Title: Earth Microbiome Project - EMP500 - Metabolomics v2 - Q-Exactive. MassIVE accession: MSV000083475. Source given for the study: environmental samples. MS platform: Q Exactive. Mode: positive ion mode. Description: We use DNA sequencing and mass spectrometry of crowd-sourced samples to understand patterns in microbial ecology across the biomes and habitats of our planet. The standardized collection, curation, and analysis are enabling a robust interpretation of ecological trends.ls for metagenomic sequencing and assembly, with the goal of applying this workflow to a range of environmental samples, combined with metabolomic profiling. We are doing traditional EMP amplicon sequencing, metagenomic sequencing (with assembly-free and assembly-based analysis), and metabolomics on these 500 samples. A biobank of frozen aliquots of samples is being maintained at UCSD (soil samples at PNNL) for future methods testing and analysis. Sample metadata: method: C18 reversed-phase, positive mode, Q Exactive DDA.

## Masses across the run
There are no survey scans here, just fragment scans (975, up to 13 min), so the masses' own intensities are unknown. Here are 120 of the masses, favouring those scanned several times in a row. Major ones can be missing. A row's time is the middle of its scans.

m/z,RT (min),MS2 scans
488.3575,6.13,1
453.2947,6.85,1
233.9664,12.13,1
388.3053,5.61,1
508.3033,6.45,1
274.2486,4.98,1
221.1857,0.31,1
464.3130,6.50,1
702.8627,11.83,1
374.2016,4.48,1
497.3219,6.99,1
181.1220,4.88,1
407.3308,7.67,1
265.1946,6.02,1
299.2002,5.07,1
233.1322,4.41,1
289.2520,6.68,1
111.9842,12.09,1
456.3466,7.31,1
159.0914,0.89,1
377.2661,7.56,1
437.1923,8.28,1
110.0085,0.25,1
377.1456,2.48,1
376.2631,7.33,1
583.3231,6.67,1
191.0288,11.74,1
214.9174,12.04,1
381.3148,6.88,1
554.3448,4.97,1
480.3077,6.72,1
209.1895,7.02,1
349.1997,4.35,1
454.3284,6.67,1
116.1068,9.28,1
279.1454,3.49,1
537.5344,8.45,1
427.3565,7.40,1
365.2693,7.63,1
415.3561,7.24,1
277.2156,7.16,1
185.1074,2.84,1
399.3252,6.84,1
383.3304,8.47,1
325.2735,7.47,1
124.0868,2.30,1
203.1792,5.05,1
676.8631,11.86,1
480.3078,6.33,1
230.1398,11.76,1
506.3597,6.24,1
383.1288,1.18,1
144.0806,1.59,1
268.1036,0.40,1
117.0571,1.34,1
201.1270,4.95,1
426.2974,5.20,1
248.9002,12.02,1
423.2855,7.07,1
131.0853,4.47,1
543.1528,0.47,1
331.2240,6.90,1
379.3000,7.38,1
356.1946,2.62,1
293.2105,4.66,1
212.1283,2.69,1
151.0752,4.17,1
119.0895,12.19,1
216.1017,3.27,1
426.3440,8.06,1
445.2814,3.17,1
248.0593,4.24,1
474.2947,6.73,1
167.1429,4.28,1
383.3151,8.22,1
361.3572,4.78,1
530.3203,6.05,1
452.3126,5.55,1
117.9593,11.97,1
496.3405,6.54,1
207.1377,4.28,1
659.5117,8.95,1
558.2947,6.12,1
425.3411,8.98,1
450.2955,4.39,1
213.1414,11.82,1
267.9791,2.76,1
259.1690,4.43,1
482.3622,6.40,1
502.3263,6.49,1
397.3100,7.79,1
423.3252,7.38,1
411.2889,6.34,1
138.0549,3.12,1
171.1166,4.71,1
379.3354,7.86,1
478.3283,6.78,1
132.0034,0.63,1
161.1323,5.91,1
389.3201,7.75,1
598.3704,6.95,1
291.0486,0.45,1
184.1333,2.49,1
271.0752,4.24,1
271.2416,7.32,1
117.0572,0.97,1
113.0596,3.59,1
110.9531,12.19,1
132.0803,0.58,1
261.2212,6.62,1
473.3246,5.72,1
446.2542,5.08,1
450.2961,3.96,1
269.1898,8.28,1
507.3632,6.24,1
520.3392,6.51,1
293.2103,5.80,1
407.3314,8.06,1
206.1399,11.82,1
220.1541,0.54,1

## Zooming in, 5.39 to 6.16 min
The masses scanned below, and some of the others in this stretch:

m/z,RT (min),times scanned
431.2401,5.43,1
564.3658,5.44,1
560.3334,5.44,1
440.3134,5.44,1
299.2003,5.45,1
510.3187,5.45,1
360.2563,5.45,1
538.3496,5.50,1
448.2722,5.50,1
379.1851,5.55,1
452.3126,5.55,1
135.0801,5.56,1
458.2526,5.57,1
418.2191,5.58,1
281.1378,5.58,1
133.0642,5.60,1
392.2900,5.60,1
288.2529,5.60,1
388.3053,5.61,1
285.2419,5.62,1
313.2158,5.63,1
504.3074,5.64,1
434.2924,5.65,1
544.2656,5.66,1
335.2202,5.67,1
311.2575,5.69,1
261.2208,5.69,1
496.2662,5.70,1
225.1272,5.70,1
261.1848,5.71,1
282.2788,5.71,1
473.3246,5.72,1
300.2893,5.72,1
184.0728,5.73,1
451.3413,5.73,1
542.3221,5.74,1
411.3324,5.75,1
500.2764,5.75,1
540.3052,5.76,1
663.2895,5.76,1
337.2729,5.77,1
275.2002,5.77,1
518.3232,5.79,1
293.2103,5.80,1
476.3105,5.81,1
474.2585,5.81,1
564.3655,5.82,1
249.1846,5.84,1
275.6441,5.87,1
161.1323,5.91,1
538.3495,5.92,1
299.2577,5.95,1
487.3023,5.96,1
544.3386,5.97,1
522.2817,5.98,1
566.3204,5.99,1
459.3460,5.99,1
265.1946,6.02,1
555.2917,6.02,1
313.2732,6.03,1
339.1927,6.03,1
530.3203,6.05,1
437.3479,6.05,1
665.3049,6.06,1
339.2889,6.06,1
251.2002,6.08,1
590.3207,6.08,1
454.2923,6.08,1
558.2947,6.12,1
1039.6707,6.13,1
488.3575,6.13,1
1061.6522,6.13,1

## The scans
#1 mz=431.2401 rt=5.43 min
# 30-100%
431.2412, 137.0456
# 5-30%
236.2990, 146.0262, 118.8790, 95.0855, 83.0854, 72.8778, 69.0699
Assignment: Fragments with one fitting formula: 137.0456 C5H5N4O+, 95.0855 C7H11+, 83.0854 C6H11+, 69.0699 C5H9+.

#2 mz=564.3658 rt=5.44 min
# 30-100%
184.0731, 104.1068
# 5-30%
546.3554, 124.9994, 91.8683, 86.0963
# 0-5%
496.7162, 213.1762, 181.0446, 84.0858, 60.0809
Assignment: Lipid PC 20:1 (C28H54NO8P, [M+H]+); chains and positions are not fixed.

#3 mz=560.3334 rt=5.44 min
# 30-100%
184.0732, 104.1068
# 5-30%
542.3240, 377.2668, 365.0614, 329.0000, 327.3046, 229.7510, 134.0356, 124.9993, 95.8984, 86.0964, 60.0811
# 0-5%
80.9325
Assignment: Likely formula C28H50NO8P ([M+H]+, ion C28H51NO8P+). Class: Glycerophospholipids.

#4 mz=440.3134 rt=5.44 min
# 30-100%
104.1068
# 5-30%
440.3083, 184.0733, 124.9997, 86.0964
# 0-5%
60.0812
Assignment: Likely formula C21H46NO6P ([M+H]+, ion C21H47NO6P+). Class: Glycerophospholipids.

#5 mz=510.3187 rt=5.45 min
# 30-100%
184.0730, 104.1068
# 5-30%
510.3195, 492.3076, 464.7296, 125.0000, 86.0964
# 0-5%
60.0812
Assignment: Tentatively the lipid LPC 16:1;O (C24H48NO8P, [M+H]+).

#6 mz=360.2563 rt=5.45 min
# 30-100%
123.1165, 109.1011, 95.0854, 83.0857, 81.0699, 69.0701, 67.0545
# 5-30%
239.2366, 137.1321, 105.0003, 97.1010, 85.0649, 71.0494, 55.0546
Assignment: Best ion formula, uncertain: C19H38NO3S+.

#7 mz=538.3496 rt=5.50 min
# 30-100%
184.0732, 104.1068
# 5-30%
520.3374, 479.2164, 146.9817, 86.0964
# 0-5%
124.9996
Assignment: Lipid LPC 18:1;O (C26H52NO8P, [M+H]+); chains and positions are not fixed.

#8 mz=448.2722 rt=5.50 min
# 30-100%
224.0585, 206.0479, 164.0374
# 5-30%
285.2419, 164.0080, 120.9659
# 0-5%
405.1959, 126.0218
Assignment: Ranked ion formulas (unconfirmed): C22H42NO6S+, score 0.77. Top candidate: [M+H]+ of C22H41NO6S.

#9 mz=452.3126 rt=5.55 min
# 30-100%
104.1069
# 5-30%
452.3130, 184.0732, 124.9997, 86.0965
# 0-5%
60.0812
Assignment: Likely formula C22H46NO6P ([M+H]+, ion C22H47NO6P+). Class: Glycerophospholipids.

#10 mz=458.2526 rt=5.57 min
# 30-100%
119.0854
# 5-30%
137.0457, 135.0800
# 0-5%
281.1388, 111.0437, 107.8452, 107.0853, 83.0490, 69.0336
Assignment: Fragments with one fitting formula: 135.0800 C9H11O+, 119.0854 C9H11+. Ranked ion formulas (unconfirmed): C26H36NO6+, score 0.63.

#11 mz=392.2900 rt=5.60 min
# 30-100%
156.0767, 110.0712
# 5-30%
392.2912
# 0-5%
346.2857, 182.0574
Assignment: Likely formula C22H37N3O3 ([M+H]+, ion C22H38N3O3+). Class: Carboxylic acids and derivatives.

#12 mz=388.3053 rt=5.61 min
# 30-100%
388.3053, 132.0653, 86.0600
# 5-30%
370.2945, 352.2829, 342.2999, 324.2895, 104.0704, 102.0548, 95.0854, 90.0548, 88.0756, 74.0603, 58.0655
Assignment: Likely formula C21H41NO5 ([M+H]+, ion C21H42NO5+).

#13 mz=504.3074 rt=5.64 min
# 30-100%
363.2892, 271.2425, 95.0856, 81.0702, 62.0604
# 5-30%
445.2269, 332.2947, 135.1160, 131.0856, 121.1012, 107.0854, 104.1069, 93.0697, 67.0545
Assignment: lysophosphatidylethanolamine; LPE 20:3; C25H46NO7P; [M+H]+.

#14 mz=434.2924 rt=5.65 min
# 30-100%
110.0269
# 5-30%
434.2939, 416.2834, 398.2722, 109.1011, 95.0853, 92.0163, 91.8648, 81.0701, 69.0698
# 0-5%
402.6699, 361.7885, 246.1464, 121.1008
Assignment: The ion is C22H44NO5S+.

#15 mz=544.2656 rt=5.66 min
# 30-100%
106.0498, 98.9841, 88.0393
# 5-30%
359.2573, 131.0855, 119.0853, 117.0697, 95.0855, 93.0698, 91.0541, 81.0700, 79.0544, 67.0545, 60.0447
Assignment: Likely the lipid LPS 20:5 (C26H42NO9P, [M+H]+).

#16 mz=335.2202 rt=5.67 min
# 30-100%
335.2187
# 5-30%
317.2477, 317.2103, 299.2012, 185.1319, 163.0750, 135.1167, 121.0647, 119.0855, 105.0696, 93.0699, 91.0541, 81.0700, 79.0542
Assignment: Precursor loses H2O to 317.2103. Fragments with one fitting formula: 119.0855 C9H11+, 93.0699 C7H9+, 91.0541 C7H7+, 81.0700 C6H9+, 79.0542 C6H7+. Often a marker: 91.0541 (benzyl or tropylium); isomers are possible.

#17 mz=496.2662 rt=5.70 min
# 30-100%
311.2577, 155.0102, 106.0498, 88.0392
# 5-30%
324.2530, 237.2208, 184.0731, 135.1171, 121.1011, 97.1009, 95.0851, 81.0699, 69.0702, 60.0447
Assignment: Tentatively the lipid LPS 16:1 (C22H42NO9P, [M+H]+).

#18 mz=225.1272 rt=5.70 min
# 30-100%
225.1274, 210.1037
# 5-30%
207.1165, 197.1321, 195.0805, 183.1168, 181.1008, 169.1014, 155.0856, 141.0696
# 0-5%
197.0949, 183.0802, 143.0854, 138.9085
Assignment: The ion is C16H17O+.

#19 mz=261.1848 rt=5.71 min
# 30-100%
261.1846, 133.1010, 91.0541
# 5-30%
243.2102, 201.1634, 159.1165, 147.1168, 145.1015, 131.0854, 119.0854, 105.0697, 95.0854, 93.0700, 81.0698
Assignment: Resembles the [M+H-H2O]+ spectrum of FA 20:4;O (m/z 303.2319); the precursor differs by -C3H6. 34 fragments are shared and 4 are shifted. Ion formula C17H25O2+. Treat the relationship as a lead only.

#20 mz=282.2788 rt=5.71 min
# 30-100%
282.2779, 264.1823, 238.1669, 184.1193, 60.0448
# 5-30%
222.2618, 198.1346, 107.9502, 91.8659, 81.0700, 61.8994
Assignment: Best ion formula, uncertain: C18H36NO+.

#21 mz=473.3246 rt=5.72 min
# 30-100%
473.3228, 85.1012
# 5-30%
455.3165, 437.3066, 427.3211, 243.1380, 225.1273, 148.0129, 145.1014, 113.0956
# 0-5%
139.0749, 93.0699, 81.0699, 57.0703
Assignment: Best ion formula, uncertain: C29H45O5+. A better scan would help confirm this.

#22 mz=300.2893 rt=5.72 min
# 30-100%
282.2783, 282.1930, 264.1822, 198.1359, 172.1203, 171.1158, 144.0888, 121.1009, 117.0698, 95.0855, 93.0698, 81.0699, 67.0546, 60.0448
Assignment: Precursor loses H2O to 282.2783. The ion is C18H38NO2+.

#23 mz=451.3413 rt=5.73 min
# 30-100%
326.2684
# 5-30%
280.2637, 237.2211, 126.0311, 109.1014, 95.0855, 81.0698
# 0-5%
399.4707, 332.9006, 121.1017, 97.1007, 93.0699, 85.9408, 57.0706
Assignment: Best ion formula, uncertain: C27H47O5+. This ion alone may not settle the call. Much of the strong signal is not assigned to this ion.

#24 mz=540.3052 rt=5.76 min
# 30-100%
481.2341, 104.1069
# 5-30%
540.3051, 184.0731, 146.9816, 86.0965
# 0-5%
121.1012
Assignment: Likely formula C26H48NO7P ([M+Na]+, ion C26H48NNaO7P+). Class: Glycerophospholipids.

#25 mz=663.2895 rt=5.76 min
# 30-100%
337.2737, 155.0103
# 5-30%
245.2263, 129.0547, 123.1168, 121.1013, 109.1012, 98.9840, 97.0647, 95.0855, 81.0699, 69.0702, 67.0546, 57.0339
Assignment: Fragments with one fitting formula: 129.0547 C6H9O3+, 109.1012 C8H13+, 95.0855 C7H11+, 81.0699 C6H9+, 67.0546 C5H7+. Ranked ion formulas (unconfirmed): C33H49ClNaO10+, score 0.13.

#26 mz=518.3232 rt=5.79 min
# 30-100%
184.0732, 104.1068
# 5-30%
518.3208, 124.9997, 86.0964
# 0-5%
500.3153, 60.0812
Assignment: Comes out with scan 24, and the two masses fit one molecule, C26H48NO7P, as [M+Na]+ there and [M+H]+ here. Lipid: LPC 18:3 (C26H48NO7P, [M+H]+).

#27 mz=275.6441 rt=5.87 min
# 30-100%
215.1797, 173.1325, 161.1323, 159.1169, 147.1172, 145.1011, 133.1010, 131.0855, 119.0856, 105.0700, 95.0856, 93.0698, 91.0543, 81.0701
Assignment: Unknown.

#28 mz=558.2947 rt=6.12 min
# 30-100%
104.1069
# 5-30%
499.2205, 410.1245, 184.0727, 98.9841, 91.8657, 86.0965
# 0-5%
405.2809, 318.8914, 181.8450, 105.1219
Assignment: Precursor loses C3H9N to 499.2205. Tentatively the lipid LPC 18:2 (C26H50NO7P, [M+K]+).

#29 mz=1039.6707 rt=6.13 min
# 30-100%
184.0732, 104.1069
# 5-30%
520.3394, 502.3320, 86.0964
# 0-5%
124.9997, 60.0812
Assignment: Comes out with scan 28, and together they fit one molecule, C26H50NO7P, as [M+K]+ there and [2M+H]+ here. The ion is then C52H101N2O14P2+.

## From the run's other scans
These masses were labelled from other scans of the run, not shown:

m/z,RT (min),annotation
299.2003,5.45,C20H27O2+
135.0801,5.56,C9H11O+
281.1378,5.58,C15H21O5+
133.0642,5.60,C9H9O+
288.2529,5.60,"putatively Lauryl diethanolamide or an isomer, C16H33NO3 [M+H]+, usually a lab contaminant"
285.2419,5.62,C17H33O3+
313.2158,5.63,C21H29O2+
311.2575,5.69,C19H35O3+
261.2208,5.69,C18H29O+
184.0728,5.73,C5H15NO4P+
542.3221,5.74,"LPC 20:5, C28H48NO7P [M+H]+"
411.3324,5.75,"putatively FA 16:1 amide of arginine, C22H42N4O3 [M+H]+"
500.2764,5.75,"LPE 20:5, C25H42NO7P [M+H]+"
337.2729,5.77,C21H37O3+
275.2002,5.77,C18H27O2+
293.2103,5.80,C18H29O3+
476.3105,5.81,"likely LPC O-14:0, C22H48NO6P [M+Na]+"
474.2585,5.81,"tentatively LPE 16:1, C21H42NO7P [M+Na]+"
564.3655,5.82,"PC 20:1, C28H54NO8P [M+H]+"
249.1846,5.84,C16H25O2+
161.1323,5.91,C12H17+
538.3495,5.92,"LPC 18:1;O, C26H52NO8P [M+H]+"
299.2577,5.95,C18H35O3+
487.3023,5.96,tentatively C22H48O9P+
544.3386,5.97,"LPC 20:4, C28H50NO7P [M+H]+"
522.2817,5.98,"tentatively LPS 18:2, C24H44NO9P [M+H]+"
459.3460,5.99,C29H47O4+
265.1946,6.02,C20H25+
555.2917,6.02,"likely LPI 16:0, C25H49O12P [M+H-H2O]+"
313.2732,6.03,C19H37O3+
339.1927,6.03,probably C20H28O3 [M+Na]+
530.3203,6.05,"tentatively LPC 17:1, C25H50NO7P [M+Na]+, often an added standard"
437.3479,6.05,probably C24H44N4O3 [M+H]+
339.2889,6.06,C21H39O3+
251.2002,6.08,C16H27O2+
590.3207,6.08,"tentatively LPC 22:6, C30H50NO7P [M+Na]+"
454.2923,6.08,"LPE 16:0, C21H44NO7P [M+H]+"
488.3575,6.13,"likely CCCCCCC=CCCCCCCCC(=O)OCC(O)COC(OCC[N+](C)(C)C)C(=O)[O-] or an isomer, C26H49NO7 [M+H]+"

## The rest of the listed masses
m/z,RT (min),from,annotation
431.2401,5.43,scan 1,unassigned
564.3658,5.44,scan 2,"PC 20:1, C28H54NO8P [M+H]+"
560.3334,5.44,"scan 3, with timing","probably C28H50NO8P [M+H]+, though it may just be [M+Na]+ of the molecule that gives 538.3496 (LPC 18:1;O)"
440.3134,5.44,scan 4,probably C21H46NO6P [M+H]+
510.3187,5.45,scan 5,"tentatively LPC 16:1;O, C24H48NO8P [M+H]+"
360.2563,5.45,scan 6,tentatively C19H38NO3S+
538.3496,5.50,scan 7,"LPC 18:1;O, C26H52NO8P [M+H]+"
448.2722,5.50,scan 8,unassigned
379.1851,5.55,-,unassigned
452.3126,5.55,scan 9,probably C22H46NO6P [M+H]+
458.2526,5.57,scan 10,unassigned
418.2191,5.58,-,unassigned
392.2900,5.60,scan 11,probably C22H37N3O3 [M+H]+
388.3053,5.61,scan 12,probably C21H41NO5 [M+H]+
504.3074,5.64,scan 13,"LPE 20:3, C25H46NO7P [M+H]+"
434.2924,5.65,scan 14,C22H44NO5S+
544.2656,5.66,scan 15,"likely LPS 20:5, C26H42NO9P [M+H]+"
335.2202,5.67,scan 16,unassigned
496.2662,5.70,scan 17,"tentatively LPS 16:1, C22H42NO9P [M+H]+"
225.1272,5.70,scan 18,C16H17O+
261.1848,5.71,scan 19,C17H25O2+
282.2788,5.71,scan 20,tentatively C18H36NO+
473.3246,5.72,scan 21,tentatively C29H45O5+
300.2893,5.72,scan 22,probably C18H38NO2+
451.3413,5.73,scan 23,tentatively C27H47O5+ (the spectrum may be mixed)
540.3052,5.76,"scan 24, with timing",probably [M+Na]+ of the molecule that gives 518.3232 (LPC 18:3)
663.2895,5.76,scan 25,unassigned
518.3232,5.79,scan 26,"LPC 18:3, C26H48NO7P [M+H]+"
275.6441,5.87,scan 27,unassigned
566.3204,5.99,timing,probably [M+Na]+ of the molecule that gives 544.3386 (LPC 20:4)
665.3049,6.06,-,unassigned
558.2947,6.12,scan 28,"tentatively LPC 18:2, C26H50NO7P [M+K]+"
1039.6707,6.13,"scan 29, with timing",probably [2M+H]+ of the molecule that gives 558.2947 (tentatively LPC 18:2)
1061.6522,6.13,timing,probably [2M+Na]+ of the molecule that gives 558.2947 (tentatively LPC 18:2)

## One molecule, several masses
- At 5.79 min, 2 masses probably come from one molecule, LPC 18:3 (C26H48NO7P): 518.3232 [M+H]+ and 540.3052 [M+Na]+.
- At 5.97 min, 2 masses probably come from one molecule, LPC 20:4 (C28H50NO7P): 544.3386 [M+H]+ and 566.3204 [M+Na]+.
- At 6.12 min, 3 masses probably come from one molecule, tentatively LPC 18:2 (C26H50NO7P): 558.2947 [M+K]+, 1039.6707 [2M+H]+ and 1061.6522 [2M+Na]+.